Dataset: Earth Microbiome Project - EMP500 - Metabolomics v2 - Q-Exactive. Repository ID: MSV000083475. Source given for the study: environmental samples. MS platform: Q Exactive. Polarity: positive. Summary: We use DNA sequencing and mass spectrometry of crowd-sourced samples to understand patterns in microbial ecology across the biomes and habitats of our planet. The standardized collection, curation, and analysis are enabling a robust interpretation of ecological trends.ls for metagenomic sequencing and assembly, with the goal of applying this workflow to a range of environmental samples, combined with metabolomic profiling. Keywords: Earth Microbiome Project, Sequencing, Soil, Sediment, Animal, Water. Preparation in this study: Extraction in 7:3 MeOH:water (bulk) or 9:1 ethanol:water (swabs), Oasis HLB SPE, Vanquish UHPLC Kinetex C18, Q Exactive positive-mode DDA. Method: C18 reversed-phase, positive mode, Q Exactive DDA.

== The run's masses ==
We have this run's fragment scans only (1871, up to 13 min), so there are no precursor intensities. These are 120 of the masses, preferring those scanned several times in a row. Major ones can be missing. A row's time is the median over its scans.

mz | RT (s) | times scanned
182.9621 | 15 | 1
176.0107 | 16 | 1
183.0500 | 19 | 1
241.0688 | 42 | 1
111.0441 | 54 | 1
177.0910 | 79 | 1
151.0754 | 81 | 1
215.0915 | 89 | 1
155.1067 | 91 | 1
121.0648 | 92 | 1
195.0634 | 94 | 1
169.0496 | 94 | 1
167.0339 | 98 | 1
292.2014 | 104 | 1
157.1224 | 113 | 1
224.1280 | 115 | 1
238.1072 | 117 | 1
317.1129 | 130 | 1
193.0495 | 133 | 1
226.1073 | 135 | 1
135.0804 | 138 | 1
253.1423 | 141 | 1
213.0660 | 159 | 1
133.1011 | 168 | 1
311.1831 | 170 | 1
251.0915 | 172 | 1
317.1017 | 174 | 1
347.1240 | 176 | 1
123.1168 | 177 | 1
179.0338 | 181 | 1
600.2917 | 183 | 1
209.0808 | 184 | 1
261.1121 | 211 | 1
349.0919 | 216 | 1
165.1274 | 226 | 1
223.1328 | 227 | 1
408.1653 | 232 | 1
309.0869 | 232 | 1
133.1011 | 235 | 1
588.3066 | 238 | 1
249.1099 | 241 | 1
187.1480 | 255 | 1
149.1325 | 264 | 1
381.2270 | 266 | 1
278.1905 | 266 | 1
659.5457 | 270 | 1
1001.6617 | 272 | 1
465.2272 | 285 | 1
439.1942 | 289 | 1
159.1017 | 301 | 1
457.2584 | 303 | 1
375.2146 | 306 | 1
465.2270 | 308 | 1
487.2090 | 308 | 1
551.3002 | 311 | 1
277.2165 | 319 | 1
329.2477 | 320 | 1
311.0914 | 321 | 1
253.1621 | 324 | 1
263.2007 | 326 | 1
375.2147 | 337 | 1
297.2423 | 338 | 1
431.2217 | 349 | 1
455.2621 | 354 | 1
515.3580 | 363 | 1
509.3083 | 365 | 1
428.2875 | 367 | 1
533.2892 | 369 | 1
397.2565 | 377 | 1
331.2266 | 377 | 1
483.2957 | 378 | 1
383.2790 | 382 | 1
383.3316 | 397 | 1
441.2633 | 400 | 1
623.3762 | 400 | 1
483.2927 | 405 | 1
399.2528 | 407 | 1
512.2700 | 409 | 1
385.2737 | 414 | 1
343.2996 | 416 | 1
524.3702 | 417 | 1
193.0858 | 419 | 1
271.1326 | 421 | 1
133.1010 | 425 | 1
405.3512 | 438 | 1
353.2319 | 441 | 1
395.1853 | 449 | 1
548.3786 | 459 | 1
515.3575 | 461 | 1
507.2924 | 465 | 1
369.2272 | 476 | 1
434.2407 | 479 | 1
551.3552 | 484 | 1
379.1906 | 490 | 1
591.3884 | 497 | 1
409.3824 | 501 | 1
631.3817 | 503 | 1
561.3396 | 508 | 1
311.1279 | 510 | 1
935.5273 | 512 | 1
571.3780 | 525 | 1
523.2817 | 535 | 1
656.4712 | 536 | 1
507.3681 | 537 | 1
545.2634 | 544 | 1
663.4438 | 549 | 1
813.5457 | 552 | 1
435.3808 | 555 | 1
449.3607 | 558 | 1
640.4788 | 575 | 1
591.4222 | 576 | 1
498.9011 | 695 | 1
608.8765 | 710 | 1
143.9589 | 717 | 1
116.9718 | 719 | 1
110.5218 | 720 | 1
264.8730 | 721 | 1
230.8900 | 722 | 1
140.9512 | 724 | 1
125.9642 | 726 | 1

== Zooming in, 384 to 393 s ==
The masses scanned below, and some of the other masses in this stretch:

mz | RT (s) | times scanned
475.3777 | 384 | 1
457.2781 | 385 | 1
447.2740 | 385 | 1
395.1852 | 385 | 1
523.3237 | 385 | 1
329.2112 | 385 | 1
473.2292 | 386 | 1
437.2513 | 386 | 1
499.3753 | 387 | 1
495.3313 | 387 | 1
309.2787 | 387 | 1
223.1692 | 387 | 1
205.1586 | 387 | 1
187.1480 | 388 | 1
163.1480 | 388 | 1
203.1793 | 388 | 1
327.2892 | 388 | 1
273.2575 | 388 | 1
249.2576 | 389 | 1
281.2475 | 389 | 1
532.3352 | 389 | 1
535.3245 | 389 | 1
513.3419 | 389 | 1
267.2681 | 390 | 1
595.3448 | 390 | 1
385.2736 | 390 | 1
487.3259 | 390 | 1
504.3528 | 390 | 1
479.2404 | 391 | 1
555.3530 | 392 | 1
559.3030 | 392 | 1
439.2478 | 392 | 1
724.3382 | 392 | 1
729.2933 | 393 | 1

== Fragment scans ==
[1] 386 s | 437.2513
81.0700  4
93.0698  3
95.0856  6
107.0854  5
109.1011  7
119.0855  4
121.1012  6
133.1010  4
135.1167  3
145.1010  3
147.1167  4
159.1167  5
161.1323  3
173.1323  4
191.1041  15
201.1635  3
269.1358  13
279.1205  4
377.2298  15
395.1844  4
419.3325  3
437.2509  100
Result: Losses from the precursor: C2H4O2 to 377.2298. Low-mass fragments fit 173.1323 C13H17+, 161.1323 C12H17+, 159.1167 C12H15+, 147.1167 C11H15+, 145.1010 C11H13+, 135.1167 C10H15+, 133.1010 C10H13+, 119.0855 C9H11+, 109.1011 C8H13+, 107.0854 C8H11+, 95.0856 C7H11+, 93.0698 C7H9+, 81.0700 C6H9+. Tentative formulas, best first: C22H38NaO7+ 0.16.

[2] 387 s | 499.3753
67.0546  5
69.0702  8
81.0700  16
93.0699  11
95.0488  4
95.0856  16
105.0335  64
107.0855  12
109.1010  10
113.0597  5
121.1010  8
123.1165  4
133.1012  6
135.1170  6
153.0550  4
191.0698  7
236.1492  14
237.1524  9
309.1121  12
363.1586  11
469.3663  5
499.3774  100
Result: Low-mass fragments fit 153.0550 C8H9O3+, 135.1170 C10H15+, 133.1012 C10H13+, 123.1165 C9H15+, 113.0597 C6H9O2+, 109.1010 C8H13+, 107.0855 C8H11+, 95.0856 C7H11+, 95.0488 C6H7O+, 93.0699 C7H9+, 81.0700 C6H9+, 69.0702 C5H9+, 67.0546 C5H7+. Tentative formulas, best first: C30H52NaO4+ 0.09.

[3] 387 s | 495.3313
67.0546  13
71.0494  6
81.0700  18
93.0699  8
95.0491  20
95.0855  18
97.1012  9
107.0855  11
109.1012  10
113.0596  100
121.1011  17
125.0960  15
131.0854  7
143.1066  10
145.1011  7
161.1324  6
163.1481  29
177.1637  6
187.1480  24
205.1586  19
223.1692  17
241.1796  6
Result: The ion is C28H47O7+.
Peak formulas, by exact mass: 67.0546 = C5H7+; 71.0494 = C4H7O+; 81.0700 = C6H9+; 93.0699 = C7H9+; 95.0491 = C6H7O+; 95.0855 = C7H11+; 97.1012 = C7H13+; 107.0855 = C8H11+; 109.1012 = C8H13+; 113.0596 = C6H9O2+; 125.0960 = C8H13O+; 131.0854 = C10H11+; 143.1066 = C8H15O2+; 145.1011 = C11H13+; 161.1324 = C12H17+; 163.1481 = C12H19+; 177.1637 = C13H21+; 187.1480 = C14H19+; 205.1586 = C14H21O+; 223.1692 = C14H23O2+; 241.1796 = C14H25O3+

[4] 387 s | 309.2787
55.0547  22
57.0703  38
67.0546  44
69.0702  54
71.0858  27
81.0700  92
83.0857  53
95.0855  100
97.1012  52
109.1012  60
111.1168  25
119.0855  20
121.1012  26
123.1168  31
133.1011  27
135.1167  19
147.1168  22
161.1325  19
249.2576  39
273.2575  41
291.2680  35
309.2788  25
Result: The ion is C20H37O2+. Class: Fatty Acyls.
Peak formulas, by exact mass: 55.0547 = C4H7+; 57.0703 = C4H9+; 67.0546 = C5H7+; 69.0702 = C5H9+; 71.0858 = C5H11+; 81.0700 = C6H9+; 83.0857 = C6H11+; 95.0855 = C7H11+; 97.1012 = C7H13+; 109.1012 = C8H13+; 111.1168 = C8H15+; 119.0855 = C9H11+; 123.1168 = C9H15+; 133.1011 = C10H13+; 135.1167 = C10H15+; 147.1168 = C11H15+; 161.1325 = C12H17+; 249.2576 = C18H33+ (C2H4O2 lost); 273.2575 = C20H33+ (2 H2O lost); 291.2680 = C20H35O+ (H2O lost); 309.2788 = precursor

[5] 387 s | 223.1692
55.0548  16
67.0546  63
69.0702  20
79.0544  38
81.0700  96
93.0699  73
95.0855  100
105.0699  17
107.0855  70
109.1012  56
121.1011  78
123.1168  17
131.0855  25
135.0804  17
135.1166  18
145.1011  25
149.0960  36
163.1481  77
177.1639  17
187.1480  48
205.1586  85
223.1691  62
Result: The ion is C14H23O2+.
Peak formulas, by exact mass: 55.0548 = C4H7+; 67.0546 = C5H7+; 69.0702 = C5H9+; 79.0544 = C6H7+; 81.0700 = C6H9+; 93.0699 = C7H9+; 95.0855 = C7H11+; 105.0699 = C8H9+; 107.0855 = C8H11+; 109.1012 = C8H13+; 123.1168 = C9H15+; 135.0804 = C9H11O+ (C5H12O lost); 135.1166 = C10H15+ (C4H8O2 lost); 145.1011 = C11H13+; 149.0960 = C10H13O+ (C4H10O lost); 163.1481 = C12H19+ (C2H4O2 lost); 177.1639 = C13H21+ (CH2O2 lost); 187.1480 = C14H19+ (2 H2O lost); 205.1586 = C14H21O+ (H2O lost); 223.1691 = precursor

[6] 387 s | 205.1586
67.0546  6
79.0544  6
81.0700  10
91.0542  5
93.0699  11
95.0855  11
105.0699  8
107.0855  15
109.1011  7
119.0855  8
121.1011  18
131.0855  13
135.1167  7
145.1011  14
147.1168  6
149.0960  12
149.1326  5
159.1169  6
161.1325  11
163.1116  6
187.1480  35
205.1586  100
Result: The ion is C14H21O+.
Peak formulas, by exact mass: 67.0546 = C5H7+; 79.0544 = C6H7+; 81.0700 = C6H9+; 91.0542 = C7H7+; 93.0699 = C7H9+; 95.0855 = C7H11+; 105.0699 = C8H9+; 107.0855 = C8H11+ (C6H10O lost); 109.1011 = C8H13+ (C6H8O lost); 119.0855 = C9H11+ (C5H10O lost); 131.0855 = C10H11+ (C4H10O lost); 135.1167 = C10H15+ (C4H6O lost); 145.1011 = C11H13+ (C3H8O lost); 147.1168 = C11H15+ (C3H6O lost); 149.0960 = C10H13O+ (C4H8 lost); 149.1326 = C11H17+ (C3H4O lost); 159.1169 = C12H15+ (C2H6O lost); 161.1325 = C12H17+ (C2H4O lost); 163.1116 = C11H15O+ (C3H6 lost); 187.1480 = C14H19+ (H2O lost); 205.1586 = precursor

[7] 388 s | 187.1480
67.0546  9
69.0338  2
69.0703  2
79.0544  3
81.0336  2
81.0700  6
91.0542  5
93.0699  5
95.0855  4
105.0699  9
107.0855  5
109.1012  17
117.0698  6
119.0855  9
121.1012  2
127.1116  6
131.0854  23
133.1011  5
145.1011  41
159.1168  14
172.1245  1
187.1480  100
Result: The ion is C14H19+.
Peak formulas, by exact mass: 67.0546 = C5H7+; 69.0703 = C5H9+; 79.0544 = C6H7+; 81.0700 = C6H9+; 91.0542 = C7H7+ (C7H12 lost); 93.0699 = C7H9+ (C7H10 lost); 95.0855 = C7H11+ (C7H8 lost); 105.0699 = C8H9+ (C6H10 lost); 107.0855 = C8H11+ (C6H8 lost); 109.1012 = C8H13+ (C6H6 lost); 117.0698 = C9H9+ (C5H10 lost); 119.0855 = C9H11+ (C5H8 lost); 131.0854 = C10H11+ (C4H8 lost); 133.1011 = C10H13+ (C4H6 lost); 145.1011 = C11H13+ (C3H6 lost); 159.1168 = C12H15+ (C2H4 lost); 187.1480 = precursor

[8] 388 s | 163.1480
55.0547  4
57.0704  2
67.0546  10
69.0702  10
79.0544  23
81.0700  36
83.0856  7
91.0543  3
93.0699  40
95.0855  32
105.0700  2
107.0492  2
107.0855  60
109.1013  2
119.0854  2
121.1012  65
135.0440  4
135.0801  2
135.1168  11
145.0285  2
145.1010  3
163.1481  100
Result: The ion is C12H19+.
Peak formulas, by exact mass: 55.0547 = C4H7+; 67.0546 = C5H7+ (C7H12 lost); 69.0702 = C5H9+ (C7H10 lost); 79.0544 = C6H7+ (C6H12 lost); 81.0700 = C6H9+ (C6H10 lost); 83.0856 = C6H11+ (C6H8 lost); 91.0543 = C7H7+ (C5H12 lost); 93.0699 = C7H9+ (C5H10 lost); 95.0855 = C7H11+ (C5H8 lost); 107.0855 = C8H11+ (C4H8 lost); 135.1168 = C10H15+ (C2H4 lost); 163.1481 = precursor

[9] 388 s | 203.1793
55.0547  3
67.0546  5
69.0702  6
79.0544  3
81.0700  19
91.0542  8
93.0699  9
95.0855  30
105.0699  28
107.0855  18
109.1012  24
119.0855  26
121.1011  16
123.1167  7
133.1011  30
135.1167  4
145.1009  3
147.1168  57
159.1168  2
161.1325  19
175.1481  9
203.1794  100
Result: The ion is C15H23+.
Peak formulas, by exact mass: 55.0547 = C4H7+; 67.0546 = C5H7+; 69.0702 = C5H9+; 79.0544 = C6H7+; 81.0700 = C6H9+; 91.0542 = C7H7+; 93.0699 = C7H9+; 95.0855 = C7H11+; 105.0699 = C8H9+ (C7H14 lost); 107.0855 = C8H11+ (C7H12 lost); 109.1012 = C8H13+ (C7H10 lost); 119.0855 = C9H11+ (C6H12 lost); 123.1167 = C9H15+ (C6H8 lost); 133.1011 = C10H13+ (C5H10 lost); 135.1167 = C10H15+ (C5H8 lost); 145.1009 = C11H13+ (C4H10 lost); 147.1168 = C11H15+ (C4H8 lost); 159.1168 = C12H15+ (C3H8 lost); 161.1325 = C12H17+ (C3H6 lost); 175.1481 = C13H19+ (C2H4 lost); 203.1794 = precursor

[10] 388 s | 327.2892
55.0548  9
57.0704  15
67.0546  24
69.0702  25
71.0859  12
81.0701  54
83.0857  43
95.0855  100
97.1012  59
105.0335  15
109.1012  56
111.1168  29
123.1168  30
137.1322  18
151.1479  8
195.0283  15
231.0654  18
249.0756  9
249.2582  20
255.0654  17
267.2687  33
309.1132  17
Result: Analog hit: MG 18:1 | [M+H-H2O]+ | delta -12.0000 | -C. That gives C20H39O3+. Treat the relationship as a lead only.
Peak formulas, by exact mass: 55.0548 = C4H7+; 57.0704 = C4H9+; 67.0546 = C5H7+; 69.0702 = C5H9+; 71.0859 = C5H11+; 81.0701 = C6H9+; 83.0857 = C6H11+; 95.0855 = C7H11+; 97.1012 = C7H13+; 109.1012 = C8H13+; 111.1168 = C8H15+; 123.1168 = C9H15+; 137.1322 = C10H17+; 151.1479 = C11H19+

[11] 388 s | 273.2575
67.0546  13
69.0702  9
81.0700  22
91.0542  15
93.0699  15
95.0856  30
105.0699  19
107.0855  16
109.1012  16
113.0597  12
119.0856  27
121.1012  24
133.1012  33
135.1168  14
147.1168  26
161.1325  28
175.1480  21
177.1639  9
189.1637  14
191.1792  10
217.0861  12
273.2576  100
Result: The ion is C20H33+.
Peak formulas, by exact mass: 67.0546 = C5H7+; 69.0702 = C5H9+; 81.0700 = C6H9+; 91.0542 = C7H7+; 93.0699 = C7H9+; 95.0856 = C7H11+; 105.0699 = C8H9+; 107.0855 = C8H11+; 109.1012 = C8H13+; 119.0856 = C9H11+; 133.1012 = C10H13+; 135.1168 = C10H15+; 147.1168 = C11H15+; 161.1325 = C12H17+; 175.1480 = C13H19+ (C7H14 lost); 177.1639 = C13H21+ (C7H12 lost); 189.1637 = C14H21+ (C6H12 lost); 191.1792 = C14H23+ (C6H10 lost); 273.2576 = precursor

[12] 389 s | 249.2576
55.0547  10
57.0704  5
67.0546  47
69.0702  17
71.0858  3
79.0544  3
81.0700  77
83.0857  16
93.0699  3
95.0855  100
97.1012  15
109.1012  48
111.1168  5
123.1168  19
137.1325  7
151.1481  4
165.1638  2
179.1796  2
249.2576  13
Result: The ion is C18H33+.
Peak formulas, by exact mass: 55.0547 = C4H7+; 57.0704 = C4H9+; 67.0546 = C5H7+; 69.0702 = C5H9+; 81.0700 = C6H9+; 83.0857 = C6H11+; 95.0855 = C7H11+; 97.1012 = C7H13+; 109.1012 = C8H13+; 111.1168 = C8H15+; 123.1168 = C9H15+; 137.1325 = C10H17+; 249.2576 = precursor

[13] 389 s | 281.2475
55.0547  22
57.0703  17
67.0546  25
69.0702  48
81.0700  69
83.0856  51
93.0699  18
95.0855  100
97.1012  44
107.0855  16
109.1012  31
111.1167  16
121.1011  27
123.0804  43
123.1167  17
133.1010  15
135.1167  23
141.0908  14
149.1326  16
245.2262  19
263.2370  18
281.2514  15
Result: The ion is C18H33O2+. Class: Fatty Acyls.
Peak formulas, by exact mass: 55.0547 = C4H7+; 57.0703 = C4H9+; 67.0546 = C5H7+; 69.0702 = C5H9+; 81.0700 = C6H9+; 83.0856 = C6H11+; 93.0699 = C7H9+; 95.0855 = C7H11+; 97.1012 = C7H13+; 107.0855 = C8H11+; 109.1012 = C8H13+; 111.1167 = C8H15+; 123.0804 = C8H11O+; 123.1167 = C9H15+; 133.1010 = C10H13+; 135.1167 = C10H15+; 141.0908 = C8H13O2+; 149.1326 = C11H17+; 245.2262 = C18H29+ (2 H2O lost); 263.2370 = C18H31O+ (H2O lost)

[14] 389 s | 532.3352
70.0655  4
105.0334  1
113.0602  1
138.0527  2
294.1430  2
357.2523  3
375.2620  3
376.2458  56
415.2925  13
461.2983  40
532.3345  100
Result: Best ion formula, uncertain: C27H47N3NaO6+.
Ranked candidates for C27H47N3O6 [M+Na]+: 0.39 CCCCCCCC1CCC=CCC(C(=O)N(C)C)CC(C(=O)O)NC(=O)C(CC(C)C)NC(=O)O1; 0.13 CCCCCCCC1CCCC=CCC(C(=O)NC)CC(C(=O)O)NC(=O)C(CC(C)C)NC(=O)O1; 0.48 none of these
Peak formulas, by exact mass: 70.0655 = C4H8N+; 357.2523 = C20H34N2NaO2+; 375.2620 = C20H36N2NaO3+; 376.2458 = C20H35NNaO4+; 415.2925 = C23H40N2NaO3+; 461.2983 = C24H42N2NaO5+ (C3H5NO lost); 532.3345 = precursor

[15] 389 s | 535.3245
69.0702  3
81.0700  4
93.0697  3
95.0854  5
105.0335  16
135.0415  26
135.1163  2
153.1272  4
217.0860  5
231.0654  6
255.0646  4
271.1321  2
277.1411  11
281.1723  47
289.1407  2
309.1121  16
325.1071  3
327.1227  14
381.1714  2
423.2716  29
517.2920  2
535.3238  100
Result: The ion is C28H48NaO8+. This ion alone may not settle the call.
Peak formulas, by exact mass: 69.0702 = C5H9+; 81.0700 = C6H9+; 93.0697 = C7H9+; 95.0854 = C7H11+; 105.0335 = C7H5O+; 135.0415 = C6H8NaO2+; 135.1163 = C10H15+; 153.1272 = C10H17O+; 217.0860 = C13H13O3+; 231.0654 = C13H11O4+; 277.1411 = C14H22NaO4+; 281.1723 = C14H26NaO4+; 289.1407 = C15H22NaO4+; 423.2716 = C22H40NaO6+; 535.3238 = precursor

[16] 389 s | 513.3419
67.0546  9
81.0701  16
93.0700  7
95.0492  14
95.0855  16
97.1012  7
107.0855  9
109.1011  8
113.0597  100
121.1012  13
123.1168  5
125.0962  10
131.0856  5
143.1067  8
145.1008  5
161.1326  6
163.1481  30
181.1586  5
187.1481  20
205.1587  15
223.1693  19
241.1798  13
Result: The ion is C28H49O8+.
Peak formulas, by exact mass: 67.0546 = C5H7+; 81.0701 = C6H9+; 93.0700 = C7H9+; 95.0492 = C6H7O+; 95.0855 = C7H11+; 97.1012 = C7H13+; 107.0855 = C8H11+; 109.1011 = C8H13+; 113.0597 = C6H9O2+; 123.1168 = C9H15+; 125.0962 = C8H13O+; 131.0856 = C10H11+; 143.1067 = C8H15O2+; 145.1008 = C11H13+; 161.1326 = C12H17+; 163.1481 = C12H19+; 181.1586 = C12H21O+; 187.1481 = C14H19+; 205.1587 = C14H21O+; 223.1693 = C14H23O2+; 241.1798 = C14H25O3+

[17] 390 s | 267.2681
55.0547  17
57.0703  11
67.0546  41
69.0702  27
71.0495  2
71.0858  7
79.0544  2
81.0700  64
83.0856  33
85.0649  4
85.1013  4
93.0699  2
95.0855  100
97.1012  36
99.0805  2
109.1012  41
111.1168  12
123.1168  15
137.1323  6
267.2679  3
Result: The ion is C18H35O+. Class: Fatty Acyls.
Peak formulas, by exact mass: 55.0547 = C4H7+; 57.0703 = C4H9+; 67.0546 = C5H7+; 69.0702 = C5H9+; 71.0858 = C5H11+; 81.0700 = C6H9+; 83.0856 = C6H11+; 95.0855 = C7H11+; 97.1012 = C7H13+; 109.1012 = C8H13+; 111.1168 = C8H15+; 123.1168 = C9H15+; 137.1323 = C10H17+; 267.2679 = precursor

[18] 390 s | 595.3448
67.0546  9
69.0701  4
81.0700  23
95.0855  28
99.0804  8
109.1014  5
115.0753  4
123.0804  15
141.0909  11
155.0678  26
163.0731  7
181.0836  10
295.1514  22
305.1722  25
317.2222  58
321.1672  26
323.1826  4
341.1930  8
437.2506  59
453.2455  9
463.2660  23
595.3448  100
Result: Low-mass fragments fit 141.0909 C8H13O2+, 123.0804 C8H11O+, 115.0753 C6H11O2+, 109.1014 C8H13+, 99.0804 C6H11O+, 95.0855 C7H11+, 81.0700 C6H9+, 69.0701 C5H9+, 67.0546 C5H7+.

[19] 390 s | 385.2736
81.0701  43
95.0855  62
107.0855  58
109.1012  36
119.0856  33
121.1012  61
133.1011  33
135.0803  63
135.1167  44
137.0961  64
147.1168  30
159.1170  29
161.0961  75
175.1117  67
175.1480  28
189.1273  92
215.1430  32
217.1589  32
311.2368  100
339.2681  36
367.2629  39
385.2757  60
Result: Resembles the [M+H]+ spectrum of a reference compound (CC(C(=O)O)C1CCC2(C)C3C(=O)C=C4C(CCC(=O)C4(C)C)C3(C)CCC12C, m/z 401.2686); the precursor differs by -O. That gives C25H36O3 ([M+H]+). Reads as one oxygen fewer (a deoxy form). The scaffold is a hypothesis.
Peak formulas, by exact mass: 81.0701 = C6H9+; 95.0855 = C7H11+; 107.0855 = C8H11+; 109.1012 = C8H13+; 119.0856 = C9H11+; 133.1011 = C10H13+; 135.0803 = C9H11O+; 135.1167 = C10H15+; 137.0961 = C9H13O+; 147.1168 = C11H15+; 159.1170 = C12H15+; 161.0961 = C11H13O+; 175.1117 = C12H15O+; 175.1480 = C13H19+; 189.1273 = C13H17O+; 215.1430 = C15H19O+; 311.2368 = C22H31O+ (C3H6O2 lost); 339.2681 = C24H35O+ (CH2O2 lost); 367.2629 = C25H35O2+ (H2O lost); 385.2757 = precursor

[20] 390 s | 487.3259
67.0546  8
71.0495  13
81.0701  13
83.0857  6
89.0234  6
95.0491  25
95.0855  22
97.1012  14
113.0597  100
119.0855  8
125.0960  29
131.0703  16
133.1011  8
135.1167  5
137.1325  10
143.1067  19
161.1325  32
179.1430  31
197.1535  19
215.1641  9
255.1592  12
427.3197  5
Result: Best ion formula, uncertain: C26H47O8+.
Peak formulas, by exact mass: 67.0546 = C5H7+; 71.0495 = C4H7O+; 81.0701 = C6H9+; 83.0857 = C6H11+; 89.0234 = C3H5O3+; 95.0491 = C6H7O+; 95.0855 = C7H11+; 97.1012 = C7H13+; 113.0597 = C6H9O2+; 119.0855 = C9H11+; 125.0960 = C8H13O+; 131.0703 = C6H11O3+; 133.1011 = C10H13+; 135.1167 = C10H15+; 137.1325 = C10H17+; 143.1067 = C8H15O2+; 161.1325 = C12H17+; 179.1430 = C12H19O+; 197.1535 = C12H21O2+; 215.1641 = C12H23O3+; 255.1592 = C14H23O4+

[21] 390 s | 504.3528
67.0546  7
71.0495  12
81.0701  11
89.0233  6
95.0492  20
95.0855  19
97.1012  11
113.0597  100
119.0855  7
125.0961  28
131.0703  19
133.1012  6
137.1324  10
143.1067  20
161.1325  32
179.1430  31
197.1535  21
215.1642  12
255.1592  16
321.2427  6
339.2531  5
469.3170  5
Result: Best ion formula, uncertain: C26H50NO8+.
Peak formulas, by exact mass: 67.0546 = C5H7+; 71.0495 = C4H7O+; 81.0701 = C6H9+; 89.0233 = C3H5O3+; 95.0492 = C6H7O+; 95.0855 = C7H11+; 97.1012 = C7H13+; 113.0597 = C6H9O2+; 119.0855 = C9H11+; 125.0961 = C8H13O+; 131.0703 = C6H11O3+; 133.1012 = C10H13+; 137.1324 = C10H17+; 143.1067 = C8H15O2+; 161.1325 = C12H17+; 179.1430 = C12H19O+; 197.1535 = C12H21O2+; 215.1642 = C12H23O3+; 255.1592 = C14H23O4+; 339.2531 = C20H35O4+; 469.3170 = C26H45O7+ (H2O + NH3 lost)

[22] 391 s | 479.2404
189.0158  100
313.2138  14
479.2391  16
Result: Likely formula C27H36O6 ([M+Na]+, ion C27H36NaO6+).
Peak formulas, by exact mass: 189.0158 = C8H6NaO4+; 313.2138 = C19H30NaO2+; 479.2391 = precursor

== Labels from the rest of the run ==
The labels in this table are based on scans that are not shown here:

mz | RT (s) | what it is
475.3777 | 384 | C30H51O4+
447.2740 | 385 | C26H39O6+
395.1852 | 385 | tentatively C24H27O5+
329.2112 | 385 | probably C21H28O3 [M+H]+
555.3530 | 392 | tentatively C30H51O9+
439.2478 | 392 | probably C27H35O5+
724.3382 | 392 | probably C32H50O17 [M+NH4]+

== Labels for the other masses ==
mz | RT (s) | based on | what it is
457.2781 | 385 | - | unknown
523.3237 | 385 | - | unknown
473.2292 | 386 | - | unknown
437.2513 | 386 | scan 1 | unknown
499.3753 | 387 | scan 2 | unknown
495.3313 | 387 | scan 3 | C28H47O7+
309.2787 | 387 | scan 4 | C20H37O2+
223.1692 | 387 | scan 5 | C14H23O2+
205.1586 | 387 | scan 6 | C14H21O+
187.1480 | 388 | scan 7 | C14H19+
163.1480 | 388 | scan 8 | C12H19+
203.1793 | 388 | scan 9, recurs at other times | C15H23+ (perhaps background, or a peak's tail)
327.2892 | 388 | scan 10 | C20H39O3+
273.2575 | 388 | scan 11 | C20H33+
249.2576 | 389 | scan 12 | C18H33+
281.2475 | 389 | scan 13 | C18H33O2+
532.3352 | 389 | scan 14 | tentatively C27H47N3NaO6+
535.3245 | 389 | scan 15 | probably C28H48NaO8+
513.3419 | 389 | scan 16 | C28H49O8+
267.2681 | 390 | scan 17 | C18H35O+
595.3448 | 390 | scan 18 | unknown
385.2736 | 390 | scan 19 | probably C25H36O3 [M+H]+
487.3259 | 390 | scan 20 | tentatively C26H47O8+
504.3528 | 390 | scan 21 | tentatively C26H50NO8+
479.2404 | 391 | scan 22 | probably C27H36O6 [M+Na]+
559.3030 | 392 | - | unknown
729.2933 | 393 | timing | probably [M+Na]+ of the molecule that gives 724.3382 (C32H50O17)

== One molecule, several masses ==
- At 392 s, 2 masses probably come from one molecule, C32H50O17: 724.3382 [M+NH4]+ and 729.2933 [M+Na]+.